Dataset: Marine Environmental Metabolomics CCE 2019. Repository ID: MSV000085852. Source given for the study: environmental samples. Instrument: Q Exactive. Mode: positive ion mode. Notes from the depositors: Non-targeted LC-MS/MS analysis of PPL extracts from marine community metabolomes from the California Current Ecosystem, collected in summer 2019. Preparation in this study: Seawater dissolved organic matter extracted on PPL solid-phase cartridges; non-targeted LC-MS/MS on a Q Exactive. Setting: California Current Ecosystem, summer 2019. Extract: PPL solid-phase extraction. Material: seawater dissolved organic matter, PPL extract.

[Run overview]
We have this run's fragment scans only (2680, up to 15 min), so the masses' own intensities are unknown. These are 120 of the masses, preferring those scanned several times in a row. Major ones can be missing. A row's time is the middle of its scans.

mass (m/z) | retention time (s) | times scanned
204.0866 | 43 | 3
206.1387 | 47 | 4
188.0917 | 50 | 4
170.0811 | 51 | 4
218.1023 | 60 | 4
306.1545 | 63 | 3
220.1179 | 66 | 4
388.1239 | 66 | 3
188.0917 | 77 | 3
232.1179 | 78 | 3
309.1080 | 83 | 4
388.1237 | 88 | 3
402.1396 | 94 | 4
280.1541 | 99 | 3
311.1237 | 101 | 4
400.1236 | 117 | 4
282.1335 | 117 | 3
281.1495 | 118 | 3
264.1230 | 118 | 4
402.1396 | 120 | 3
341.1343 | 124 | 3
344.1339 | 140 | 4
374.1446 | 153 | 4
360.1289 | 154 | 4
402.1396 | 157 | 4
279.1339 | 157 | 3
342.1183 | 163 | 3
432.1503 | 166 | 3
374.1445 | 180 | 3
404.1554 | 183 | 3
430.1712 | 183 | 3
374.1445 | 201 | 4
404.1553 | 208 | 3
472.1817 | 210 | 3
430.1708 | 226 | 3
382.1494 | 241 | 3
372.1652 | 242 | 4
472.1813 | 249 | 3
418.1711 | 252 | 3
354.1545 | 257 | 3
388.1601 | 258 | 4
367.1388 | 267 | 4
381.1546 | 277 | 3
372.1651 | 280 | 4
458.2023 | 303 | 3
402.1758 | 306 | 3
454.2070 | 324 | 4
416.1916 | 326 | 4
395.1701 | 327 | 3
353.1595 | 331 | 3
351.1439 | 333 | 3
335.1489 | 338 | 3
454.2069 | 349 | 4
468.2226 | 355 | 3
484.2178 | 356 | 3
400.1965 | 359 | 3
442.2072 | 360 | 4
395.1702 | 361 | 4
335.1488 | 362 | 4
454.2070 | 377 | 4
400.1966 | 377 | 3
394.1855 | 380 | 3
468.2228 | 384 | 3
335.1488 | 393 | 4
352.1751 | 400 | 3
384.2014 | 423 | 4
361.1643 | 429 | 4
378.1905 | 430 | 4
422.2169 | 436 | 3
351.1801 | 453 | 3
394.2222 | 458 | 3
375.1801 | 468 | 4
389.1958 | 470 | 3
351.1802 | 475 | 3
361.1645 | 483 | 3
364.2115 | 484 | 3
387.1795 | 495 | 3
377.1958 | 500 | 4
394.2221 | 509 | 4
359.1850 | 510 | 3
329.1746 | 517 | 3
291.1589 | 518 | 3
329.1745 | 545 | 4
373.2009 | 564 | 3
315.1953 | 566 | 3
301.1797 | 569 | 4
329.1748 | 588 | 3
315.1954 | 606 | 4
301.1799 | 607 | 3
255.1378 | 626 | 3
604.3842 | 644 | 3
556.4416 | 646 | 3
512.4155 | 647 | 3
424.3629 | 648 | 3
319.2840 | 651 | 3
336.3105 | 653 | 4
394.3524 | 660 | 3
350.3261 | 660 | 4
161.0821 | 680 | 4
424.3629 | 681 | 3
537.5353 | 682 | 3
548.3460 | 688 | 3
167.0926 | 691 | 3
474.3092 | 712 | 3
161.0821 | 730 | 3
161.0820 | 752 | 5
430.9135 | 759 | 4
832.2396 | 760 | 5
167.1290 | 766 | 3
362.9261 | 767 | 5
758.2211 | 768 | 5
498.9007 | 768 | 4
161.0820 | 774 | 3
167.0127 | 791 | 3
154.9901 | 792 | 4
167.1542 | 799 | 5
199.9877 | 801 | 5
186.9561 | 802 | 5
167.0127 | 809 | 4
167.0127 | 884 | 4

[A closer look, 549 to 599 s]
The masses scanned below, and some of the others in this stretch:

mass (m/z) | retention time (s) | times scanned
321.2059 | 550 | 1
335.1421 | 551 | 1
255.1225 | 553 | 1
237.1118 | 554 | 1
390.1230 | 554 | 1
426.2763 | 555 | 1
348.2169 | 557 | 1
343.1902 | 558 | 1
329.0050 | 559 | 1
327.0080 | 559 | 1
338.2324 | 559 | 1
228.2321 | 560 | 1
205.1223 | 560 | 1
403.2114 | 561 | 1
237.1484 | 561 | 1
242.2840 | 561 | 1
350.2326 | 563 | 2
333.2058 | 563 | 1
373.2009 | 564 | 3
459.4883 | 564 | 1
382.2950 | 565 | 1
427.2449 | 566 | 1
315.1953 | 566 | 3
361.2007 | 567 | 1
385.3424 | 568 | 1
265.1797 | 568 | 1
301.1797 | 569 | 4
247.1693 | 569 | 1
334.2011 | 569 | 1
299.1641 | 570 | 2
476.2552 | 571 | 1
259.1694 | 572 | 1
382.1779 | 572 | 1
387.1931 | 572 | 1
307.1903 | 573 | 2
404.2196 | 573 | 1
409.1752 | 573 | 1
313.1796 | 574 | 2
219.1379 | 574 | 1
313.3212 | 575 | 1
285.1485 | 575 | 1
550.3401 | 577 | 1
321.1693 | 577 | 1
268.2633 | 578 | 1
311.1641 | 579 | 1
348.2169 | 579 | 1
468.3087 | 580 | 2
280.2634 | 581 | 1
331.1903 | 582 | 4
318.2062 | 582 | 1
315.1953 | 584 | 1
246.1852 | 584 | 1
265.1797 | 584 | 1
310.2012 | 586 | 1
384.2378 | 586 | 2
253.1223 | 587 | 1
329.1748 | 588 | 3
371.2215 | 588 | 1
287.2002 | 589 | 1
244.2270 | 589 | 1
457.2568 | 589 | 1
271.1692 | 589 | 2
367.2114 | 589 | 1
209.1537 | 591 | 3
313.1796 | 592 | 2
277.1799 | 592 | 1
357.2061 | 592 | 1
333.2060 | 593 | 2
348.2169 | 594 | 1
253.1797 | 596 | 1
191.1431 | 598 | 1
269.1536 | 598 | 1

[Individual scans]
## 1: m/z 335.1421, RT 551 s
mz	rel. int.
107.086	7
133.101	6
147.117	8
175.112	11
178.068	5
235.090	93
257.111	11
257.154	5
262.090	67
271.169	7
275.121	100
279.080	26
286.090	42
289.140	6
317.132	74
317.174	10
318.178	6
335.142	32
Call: Level 4: C17H22N2O3S | [M+H]+.
Fragment ions: 107.086 C8H11+; 133.101 C10H13+; 147.117 C11H15+; 175.112 C12H15O+; 178.068 C10H12NS+; 235.090 C12H15N2OS+; 257.111 C15H17N2S+; 257.154 C17H21O2+; 262.090 C14H16NO2S+; 275.121 C15H19N2OS+; 279.080 C13H15N2O3S+; 286.090 C16H16NO2S+; 317.132 C17H21N2O2S+; 335.142 C17H23N2O3S+ (precursor)

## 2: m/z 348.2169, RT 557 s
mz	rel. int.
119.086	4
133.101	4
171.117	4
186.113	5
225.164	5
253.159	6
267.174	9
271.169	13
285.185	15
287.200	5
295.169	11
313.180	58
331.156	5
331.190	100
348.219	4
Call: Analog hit: 11a-Hydroxy-4,4,9-trimethyl-9-vinyl-1,2,3,4,9,10,11,11a-octahydrodibenzo[c,e]oxepine-5,7-dione | C=CC1(C)C=C2C(=O)OC(=O)C3=C(CCCC3(C)C)C2(O)CC1 | [M+NH4]+ | delta +14.0157 | +CH2. Likely C20H26O4, observed as [M+NH4]+. The scaffold is a hypothesis.
Fragment ions: 119.086 C9H11+; 133.101 C10H13+; 171.117 C13H15+; 225.164 C17H21+; 253.159 C18H21O+; 267.174 C19H23O+; 271.169 C18H23O2+; 285.185 C19H25O2+; 295.169 C20H23O2+; 313.180 C20H25O3+; 331.190 C20H27O4+; 348.219 C20H30NO4+ (precursor)

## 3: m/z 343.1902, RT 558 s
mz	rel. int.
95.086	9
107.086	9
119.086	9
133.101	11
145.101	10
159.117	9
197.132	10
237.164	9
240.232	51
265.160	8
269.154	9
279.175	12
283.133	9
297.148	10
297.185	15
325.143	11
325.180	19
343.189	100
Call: Ion formula C21H27O4+; adduct and structure open.
Fragment ions: 95.086 C7H11+; 107.086 C8H11+; 119.086 C9H11+; 133.101 C10H13+; 159.117 C12H15+; 197.132 C15H17+; 237.164 C18H21+; 265.160 C19H21O+; 269.154 C18H21O2+; 279.175 C20H23O+; 283.133 C18H19O3+; 297.148 C19H21O3+; 297.185 C20H25O2+; 325.180 C21H25O3+; 343.189 C21H27O4+ (precursor)

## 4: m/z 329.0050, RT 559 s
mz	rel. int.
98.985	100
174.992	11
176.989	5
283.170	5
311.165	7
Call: Candidate ion formulas, none certain: C12H10O9P+, score 0.11. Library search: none.

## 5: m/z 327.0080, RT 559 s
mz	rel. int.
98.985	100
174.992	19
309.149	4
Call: Ion formula C9H19Cl3O4P+; adduct and structure open. A better scan would help confirm this.

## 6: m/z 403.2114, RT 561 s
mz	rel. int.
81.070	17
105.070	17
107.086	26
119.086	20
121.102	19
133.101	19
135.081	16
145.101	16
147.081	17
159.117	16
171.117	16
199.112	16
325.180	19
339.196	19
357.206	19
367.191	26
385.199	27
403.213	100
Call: Ion formula C23H31O6+; adduct and structure open.
Structure candidates for C23H30O6 [M+H]+, most likely first: CC12CCC3C(CCC4(O)CC(=O)CCC34C=O)C1(O)CCC2C1=CC(=O)OC1 (27%); Cortisone acetate, CC(=O)OCC(=O)C1(O)CCC2C3CCC4=CC(=O)CCC4(C)C3C(=O)CC21C (7%); not listed (66%)
Fragment ions: 81.070 C6H9+; 105.070 C8H9+; 107.086 C8H11+; 119.086 C9H11+; 121.102 C9H13+; 133.101 C10H13+; 135.081 C9H11O+; 147.081 C10H11O+; 159.117 C12H15+; 171.117 C13H15+; 199.112 C14H15O+; 325.180 C21H25O3+; 339.196 C22H27O3+; 357.206 C22H29O4+; 367.191 C23H27O4+; 403.213 C23H31O6+ (precursor)

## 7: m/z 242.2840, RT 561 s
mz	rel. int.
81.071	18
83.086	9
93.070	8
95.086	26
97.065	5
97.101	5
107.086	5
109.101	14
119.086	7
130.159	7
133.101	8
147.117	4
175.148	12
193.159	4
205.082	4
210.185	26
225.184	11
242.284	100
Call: Tentative composition C16H36N+.

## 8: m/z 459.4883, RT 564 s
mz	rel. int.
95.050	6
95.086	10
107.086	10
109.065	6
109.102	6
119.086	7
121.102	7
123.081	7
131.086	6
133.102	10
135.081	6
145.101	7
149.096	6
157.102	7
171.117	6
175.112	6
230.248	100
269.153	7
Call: Tentative composition C28H63N2O2+. This ion alone may not settle the call.
Fragment ions: 95.086 C7H11+; 107.086 C8H11+; 109.102 C8H13+; 121.102 C9H13+; 230.248 C14H32NO+

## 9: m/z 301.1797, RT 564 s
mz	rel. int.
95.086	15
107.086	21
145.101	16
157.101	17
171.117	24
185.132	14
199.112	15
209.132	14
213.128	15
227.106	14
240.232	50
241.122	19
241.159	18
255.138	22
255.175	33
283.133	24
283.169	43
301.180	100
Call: Ion formula C19H25O3+; adduct and structure open.
Fragment ions: 95.086 C7H11+; 107.086 C8H11+; 157.101 C12H13+; 171.117 C13H15+; 185.132 C14H17+; 199.112 C14H15O+; 209.132 C16H17+; 213.128 C15H17O+; 241.122 C16H17O2+; 241.159 C17H21O+; 255.138 C17H19O2+; 255.175 C18H23O+; 283.169 C19H23O2+; 301.180 C19H25O3+ (precursor)

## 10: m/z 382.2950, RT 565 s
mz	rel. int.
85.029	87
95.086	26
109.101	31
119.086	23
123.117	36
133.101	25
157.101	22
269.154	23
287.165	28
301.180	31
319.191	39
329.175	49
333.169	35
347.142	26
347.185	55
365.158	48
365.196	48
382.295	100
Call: Ion formula C22H40NO4+; adduct and structure open.

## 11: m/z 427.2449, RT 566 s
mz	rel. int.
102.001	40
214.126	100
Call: Tentatively Octhilinone, CCCCCCCCn1sccc1=O (C11H19NOS, [2M+H]+). This ion alone may not settle the call.
Fragment ions: 102.001 C3H4NOS+; 214.126 C11H20NOS+

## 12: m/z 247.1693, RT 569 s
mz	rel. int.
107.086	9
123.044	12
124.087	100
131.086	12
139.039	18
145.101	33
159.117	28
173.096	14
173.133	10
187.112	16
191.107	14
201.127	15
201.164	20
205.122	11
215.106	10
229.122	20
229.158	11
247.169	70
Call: Ion formula C16H23O2+; adduct and structure open.
Fragment ions: 107.086 C8H11+; 123.044 C7H7O2+; 131.086 C10H11+; 159.117 C12H15+; 173.133 C13H17+; 187.112 C13H15O+; 191.107 C12H15O2+; 201.127 C14H17O+; 201.164 C15H21+; 205.122 C13H17O2+; 229.158 C16H21O+; 247.169 C16H23O2+ (precursor)

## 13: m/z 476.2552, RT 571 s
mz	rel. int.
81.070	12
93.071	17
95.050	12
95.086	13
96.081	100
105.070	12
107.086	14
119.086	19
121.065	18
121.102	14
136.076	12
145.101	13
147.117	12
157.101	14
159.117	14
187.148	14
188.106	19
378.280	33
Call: Losses from the precursor: H3PO4 to 378.280. Small ions: 159.117 C12H15+, 157.101 C12H13+, 147.117 C11H15+, 136.076 C8H10NO+, 121.102 C9H13+, 121.065 C8H9O+, 119.086 C9H11+, 107.086 C8H11+, 105.070 C8H9+, 96.081 C6H10N+, 95.086 C7H11+, 95.050 C6H7O+, 93.071 C7H9+, 81.070 C6H9+. Formula: undetermined. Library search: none.

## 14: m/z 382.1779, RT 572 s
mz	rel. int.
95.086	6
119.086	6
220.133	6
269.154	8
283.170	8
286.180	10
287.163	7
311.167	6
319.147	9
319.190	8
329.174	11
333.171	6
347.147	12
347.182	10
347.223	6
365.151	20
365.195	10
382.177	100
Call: Tentative composition C21H24N3O4+.
Fragment ions: 95.086 C7H11+; 119.086 C9H11+; 220.133 C13H18NO2+; 269.154 C18H21O2+; 283.170 C19H23O2+; 286.180 C18H24NO2+; 287.163 C16H21N3O2+•; 329.174 C18H23N3O3+•; 365.151 C21H21N2O4+; 382.177 C21H24N3O4+ (precursor)

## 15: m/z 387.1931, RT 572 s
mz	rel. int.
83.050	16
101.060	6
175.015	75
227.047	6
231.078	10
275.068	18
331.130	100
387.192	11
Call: Tentative composition C21H27N2O5+.
Fragment ions: 83.050 C5H7O+; 101.060 C5H9O2+; 227.047 C12H7N2O3+; 231.078 C12H11N2O3+; 275.068 C13H11N2O5+; 331.130 C17H19N2O5+; 387.192 C21H27N2O5+ (precursor)

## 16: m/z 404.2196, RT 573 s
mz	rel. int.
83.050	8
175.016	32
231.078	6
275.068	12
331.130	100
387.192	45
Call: Likely metal adduct ion.

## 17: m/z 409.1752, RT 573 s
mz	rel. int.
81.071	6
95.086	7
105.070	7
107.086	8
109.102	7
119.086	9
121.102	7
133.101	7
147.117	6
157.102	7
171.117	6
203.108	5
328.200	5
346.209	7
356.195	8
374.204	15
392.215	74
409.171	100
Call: Small ions: 171.117 C13H15+, 157.102 C12H13+, 147.117 C11H15+, 133.101 C10H13+, 121.102 C9H13+, 119.086 C9H11+, 109.102 C8H13+, 107.086 C8H11+, 105.070 C8H9+, 95.086 C7H11+. Formula: undetermined. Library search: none.

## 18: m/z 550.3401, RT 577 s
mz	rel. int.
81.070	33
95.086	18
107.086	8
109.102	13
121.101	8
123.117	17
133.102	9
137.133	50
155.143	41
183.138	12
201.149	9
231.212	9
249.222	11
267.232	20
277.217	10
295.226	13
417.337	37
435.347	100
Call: Ion C27H52NO8S+, likely [M+NH4]+ of C27H48O8S; structure open.
Fragment ions: 81.070 C6H9+; 95.086 C7H11+; 107.086 C8H11+; 109.102 C8H13+; 121.101 C9H13+; 123.117 C9H15+; 133.102 C10H13+; 137.133 C10H17+; 155.143 C10H19O+; 183.138 C11H19O2+; 201.149 C11H21O3+; 231.212 C17H27+; 249.222 C17H29O+; 267.232 C17H31O2+; 277.217 C18H29O2+

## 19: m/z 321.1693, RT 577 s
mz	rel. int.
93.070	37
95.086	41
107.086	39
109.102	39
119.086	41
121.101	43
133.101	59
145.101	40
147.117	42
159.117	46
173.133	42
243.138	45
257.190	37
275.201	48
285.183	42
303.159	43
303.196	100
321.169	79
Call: Ion formula C18H25O5+; adduct and structure open.
Fragment ions: 93.070 C7H9+; 95.086 C7H11+; 107.086 C8H11+; 109.102 C8H13+; 119.086 C9H11+; 121.101 C9H13+; 133.101 C10H13+; 147.117 C11H15+; 159.117 C12H15+; 173.133 C13H17+; 243.138 C16H19O2+; 303.159 C18H23O4+; 321.169 C18H25O5+ (precursor)

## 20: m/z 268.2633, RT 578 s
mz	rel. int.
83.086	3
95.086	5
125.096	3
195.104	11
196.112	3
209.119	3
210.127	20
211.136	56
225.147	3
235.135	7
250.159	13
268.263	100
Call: Tentative composition C17H34NO+. A better scan would help confirm this.

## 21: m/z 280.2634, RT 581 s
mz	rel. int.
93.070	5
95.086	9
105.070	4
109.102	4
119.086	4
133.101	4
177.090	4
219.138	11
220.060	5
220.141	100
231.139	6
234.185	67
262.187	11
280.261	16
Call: Tentative composition C18H34NO+. Some main peaks are unassigned, so the spectrum may be mixed.

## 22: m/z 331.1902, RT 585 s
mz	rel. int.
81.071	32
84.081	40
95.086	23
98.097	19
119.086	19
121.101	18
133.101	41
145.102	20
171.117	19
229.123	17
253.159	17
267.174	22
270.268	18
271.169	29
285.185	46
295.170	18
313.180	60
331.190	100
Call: Losses from the precursor: H2O to 313.180, CH2O2 to 285.185, C2H4O2 to 271.169, CH2O2 + H2O to 267.174. Small ions: 133.101 C10H13+, 121.101 C9H13+, 119.086 C9H11+, 98.097 C6H12N+, 95.086 C7H11+, 84.081 C5H10N+, 81.071 C6H9+. Possible markers: 84.081 (lysine or pipecolate immonium). Formula: undetermined. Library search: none.

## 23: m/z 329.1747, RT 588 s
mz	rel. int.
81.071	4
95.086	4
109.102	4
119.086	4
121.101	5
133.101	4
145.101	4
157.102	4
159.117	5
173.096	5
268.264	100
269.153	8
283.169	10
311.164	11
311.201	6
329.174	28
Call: Ion formula C20H25O4+; adduct and structure open. Some main peaks are unassigned, so the spectrum may be mixed.

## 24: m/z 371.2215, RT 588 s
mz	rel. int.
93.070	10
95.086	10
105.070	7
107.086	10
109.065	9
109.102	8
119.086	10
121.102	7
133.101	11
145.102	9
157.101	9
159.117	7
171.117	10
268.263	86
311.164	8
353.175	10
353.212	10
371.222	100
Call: Ion formula C23H31O4+; adduct and structure open.
Fragment ions: 93.070 C7H9+; 95.086 C7H11+; 105.070 C8H9+; 107.086 C8H11+; 109.065 C7H9O+; 109.102 C8H13+; 119.086 C9H11+; 121.102 C9H13+; 133.101 C10H13+; 157.101 C12H13+; 159.117 C12H15+; 171.117 C13H15+; 353.212 C23H29O3+; 371.222 C23H31O4+ (precursor)

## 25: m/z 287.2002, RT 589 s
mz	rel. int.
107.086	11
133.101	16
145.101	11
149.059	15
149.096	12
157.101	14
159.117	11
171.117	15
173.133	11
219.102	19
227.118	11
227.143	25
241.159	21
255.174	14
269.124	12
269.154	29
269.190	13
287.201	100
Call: Ion formula C19H27O2+; adduct and structure open.
Fragment ions: 107.086 C8H11+; 133.101 C10H13+; 149.059 C9H9O2+; 149.096 C10H13O+; 157.101 C12H13+; 159.117 C12H15+; 171.117 C13H15+; 173.133 C13H17+; 227.143 C16H19O+; 241.159 C17H21O+; 255.174 C18H23O+; 269.190 C19H25O+; 287.201 C19H27O2+ (precursor)

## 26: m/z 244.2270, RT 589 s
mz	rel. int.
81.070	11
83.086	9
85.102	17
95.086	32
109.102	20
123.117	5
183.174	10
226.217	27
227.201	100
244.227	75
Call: Tentatively N-lauroylethanolamine, CCCCCCCCCCCC(=O)NCCO or a related isomer (C14H29NO2, [M+H]+). Class: Organonitrogen compounds.
Fragment ions: 81.070 C6H9+; 83.086 C6H11+; 85.102 C6H13+; 95.086 C7H11+; 109.102 C8H13+; 123.117 C9H15+; 183.174 C12H23O+; 226.217 C14H28NO+; 227.201 C14H27O2+; 244.227 C14H30NO2+ (precursor)

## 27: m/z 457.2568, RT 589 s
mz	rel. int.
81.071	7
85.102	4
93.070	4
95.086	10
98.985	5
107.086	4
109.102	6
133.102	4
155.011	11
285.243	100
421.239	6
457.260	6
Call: Likely the lipid LPG 14:0 (C20H41O9P, [M+H]+).
Fragment ions: 81.071 C6H9+; 85.102 C6H13+; 93.070 C7H9+; 95.086 C7H11+; 98.985 H4O4P+; 107.086 C8H11+; 109.102 C8H13+; 133.102 C10H13+; 155.011 C3H8O5P+; 285.243 C17H33O3+; 457.260 C20H42O9P+ (precursor)

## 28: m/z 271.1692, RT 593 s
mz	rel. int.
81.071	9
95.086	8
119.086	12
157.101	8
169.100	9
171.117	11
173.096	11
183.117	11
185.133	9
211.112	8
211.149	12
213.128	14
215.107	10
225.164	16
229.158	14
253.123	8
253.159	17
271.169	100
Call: Ion formula C18H23O2+; adduct and structure open.
Fragment ions: 81.071 C6H9+; 95.086 C7H11+; 119.086 C9H11+; 171.117 C13H15+; 183.117 C14H15+; 185.133 C14H17+; 211.112 C15H15O+; 211.149 C16H19+; 213.128 C15H17O+; 215.107 C14H15O2+; 225.164 C17H21+; 253.159 C18H21O+; 271.169 C18H23O2+ (precursor)

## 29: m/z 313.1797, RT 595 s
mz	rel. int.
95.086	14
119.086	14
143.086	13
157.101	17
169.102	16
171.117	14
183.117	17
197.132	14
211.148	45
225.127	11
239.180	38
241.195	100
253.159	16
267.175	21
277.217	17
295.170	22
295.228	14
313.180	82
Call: Ion formula C20H25O3+; adduct and structure open.
Fragment ions: 95.086 C7H11+; 119.086 C9H11+; 143.086 C11H11+; 157.101 C12H13+; 169.102 C13H13+; 171.117 C13H15+; 183.117 C14H15+; 197.132 C15H17+; 211.148 C16H19+; 225.127 C16H17O+; 239.180 C18H23+; 241.195 C18H25+; 253.159 C18H21O+; 267.175 C19H23O+; 295.170 C20H23O2+; 313.180 C20H25O3+ (precursor)

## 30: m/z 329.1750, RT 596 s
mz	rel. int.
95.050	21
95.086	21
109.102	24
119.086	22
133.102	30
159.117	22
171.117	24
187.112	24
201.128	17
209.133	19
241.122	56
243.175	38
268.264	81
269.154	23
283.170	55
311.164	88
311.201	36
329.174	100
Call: Ion formula C20H25O4+; adduct and structure open.
Fragment ions: 95.050 C6H7O+; 95.086 C7H11+; 109.102 C8H13+; 119.086 C9H11+; 133.102 C10H13+; 159.117 C12H15+; 171.117 C13H15+; 187.112 C13H15O+; 201.128 C14H17O+; 209.133 C16H17+; 241.122 C16H17O2+; 243.175 C17H23O+; 269.154 C18H21O2+; 283.170 C19H23O2+; 311.164 C20H23O3+; 329.174 C20H25O4+ (precursor)

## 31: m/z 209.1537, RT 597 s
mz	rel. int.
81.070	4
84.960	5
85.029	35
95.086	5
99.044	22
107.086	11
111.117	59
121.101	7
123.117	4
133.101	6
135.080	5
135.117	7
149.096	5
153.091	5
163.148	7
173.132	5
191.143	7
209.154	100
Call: Ion formula C13H21O2+; adduct and structure open.
Fragment ions: 81.070 C6H9+; 85.029 C4H5O2+; 95.086 C7H11+; 99.044 C5H7O2+; 107.086 C8H11+; 111.117 C8H15+; 121.101 C9H13+; 123.117 C9H15+; 133.101 C10H13+; 135.080 C9H11O+; 135.117 C10H15+; 149.096 C10H13O+; 153.091 C9H13O2+; 163.148 C12H19+; 173.132 C13H17+; 191.143 C13H19O+; 209.154 C13H21O2+ (precursor)

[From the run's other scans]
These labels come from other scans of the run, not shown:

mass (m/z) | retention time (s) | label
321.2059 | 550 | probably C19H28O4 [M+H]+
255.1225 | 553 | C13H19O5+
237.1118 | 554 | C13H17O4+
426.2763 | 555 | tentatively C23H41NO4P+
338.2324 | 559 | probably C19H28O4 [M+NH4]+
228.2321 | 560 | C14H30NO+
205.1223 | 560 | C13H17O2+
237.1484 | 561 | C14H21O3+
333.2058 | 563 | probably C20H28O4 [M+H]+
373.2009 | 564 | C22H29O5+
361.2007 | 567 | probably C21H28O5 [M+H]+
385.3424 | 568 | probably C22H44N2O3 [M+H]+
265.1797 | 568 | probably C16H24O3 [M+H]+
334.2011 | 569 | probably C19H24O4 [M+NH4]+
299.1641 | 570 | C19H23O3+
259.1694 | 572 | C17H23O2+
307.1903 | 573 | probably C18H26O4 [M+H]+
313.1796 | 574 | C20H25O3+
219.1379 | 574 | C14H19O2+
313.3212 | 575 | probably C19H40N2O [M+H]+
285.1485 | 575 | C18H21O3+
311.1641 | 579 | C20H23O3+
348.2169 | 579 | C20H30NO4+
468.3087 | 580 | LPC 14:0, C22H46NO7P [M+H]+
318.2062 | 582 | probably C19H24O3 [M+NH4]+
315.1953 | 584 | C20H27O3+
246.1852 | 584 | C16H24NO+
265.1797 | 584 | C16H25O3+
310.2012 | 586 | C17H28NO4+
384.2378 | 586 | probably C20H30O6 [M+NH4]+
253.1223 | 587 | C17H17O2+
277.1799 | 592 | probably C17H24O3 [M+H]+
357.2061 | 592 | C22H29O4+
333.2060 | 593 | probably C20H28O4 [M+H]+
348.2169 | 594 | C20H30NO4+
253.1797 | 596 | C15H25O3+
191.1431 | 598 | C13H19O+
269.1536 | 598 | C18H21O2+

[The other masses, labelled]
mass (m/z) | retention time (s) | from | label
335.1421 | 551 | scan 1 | probably C17H22N2O3S [M+H]+
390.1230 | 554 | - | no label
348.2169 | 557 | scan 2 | probably C20H26O4 [M+NH4]+
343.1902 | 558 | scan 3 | C21H27O4+
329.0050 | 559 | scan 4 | no label
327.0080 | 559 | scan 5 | probably C9H19Cl3O4P+
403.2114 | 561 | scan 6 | C23H31O6+
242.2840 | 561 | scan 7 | tentatively C16H36N+
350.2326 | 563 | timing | probably [M+NH4]+ of the molecule that gives 333.2058 (C20H28O4)
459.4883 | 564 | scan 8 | tentatively C28H63N2O2+
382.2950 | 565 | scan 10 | probably C22H40NO4+
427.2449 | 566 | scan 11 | tentatively Octhilinone, C11H19NOS [2M+H]+, usually a lab contaminant
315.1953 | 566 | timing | probably [M+H-H2O]+ of the molecule that gives 333.2058 (C20H28O4)
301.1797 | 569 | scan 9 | C19H25O3+
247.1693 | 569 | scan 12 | C16H23O2+
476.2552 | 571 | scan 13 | no label
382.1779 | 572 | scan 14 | tentatively C21H24N3O4+
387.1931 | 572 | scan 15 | tentatively C21H27N2O5+
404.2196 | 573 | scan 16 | probably a metal adduct ion
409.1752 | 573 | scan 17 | no label
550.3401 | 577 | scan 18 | probably C27H48O8S [M+NH4]+
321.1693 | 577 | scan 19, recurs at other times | C18H25O5+ (perhaps background, or a peak's tail)
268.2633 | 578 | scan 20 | tentatively C17H34NO+
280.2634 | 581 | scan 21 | tentatively C18H34NO+ (the spectrum may be mixed)
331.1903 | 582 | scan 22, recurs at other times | no label (perhaps background, or a peak's tail)
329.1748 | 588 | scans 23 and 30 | probably C20H25O4+ (the spectrum may be mixed)
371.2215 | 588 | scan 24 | C23H31O4+
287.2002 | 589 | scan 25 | C19H27O2+
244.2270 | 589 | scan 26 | tentatively N-lauroylethanolamine or an isomer, C14H29NO2 [M+H]+
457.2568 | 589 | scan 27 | likely LPG 14:0, C20H41O9P [M+H]+
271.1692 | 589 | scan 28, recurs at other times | C18H23O2+ (perhaps background, or a peak's tail)
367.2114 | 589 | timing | probably [M+H]+ of the molecule that gives 384.2378 (C20H30O6)
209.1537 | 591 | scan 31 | C13H21O2+
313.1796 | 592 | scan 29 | C20H25O3+

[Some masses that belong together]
- At 563 s, 3 masses probably come from one molecule, C20H28O4: 333.2058 [M+H]+, 350.2326 [M+NH4]+ and 315.1953 [M+H-H2O]+.
- At 586 s, 2 masses probably come from one molecule, C20H30O6: 384.2378 [M+NH4]+ and 367.2114 [M+H]+.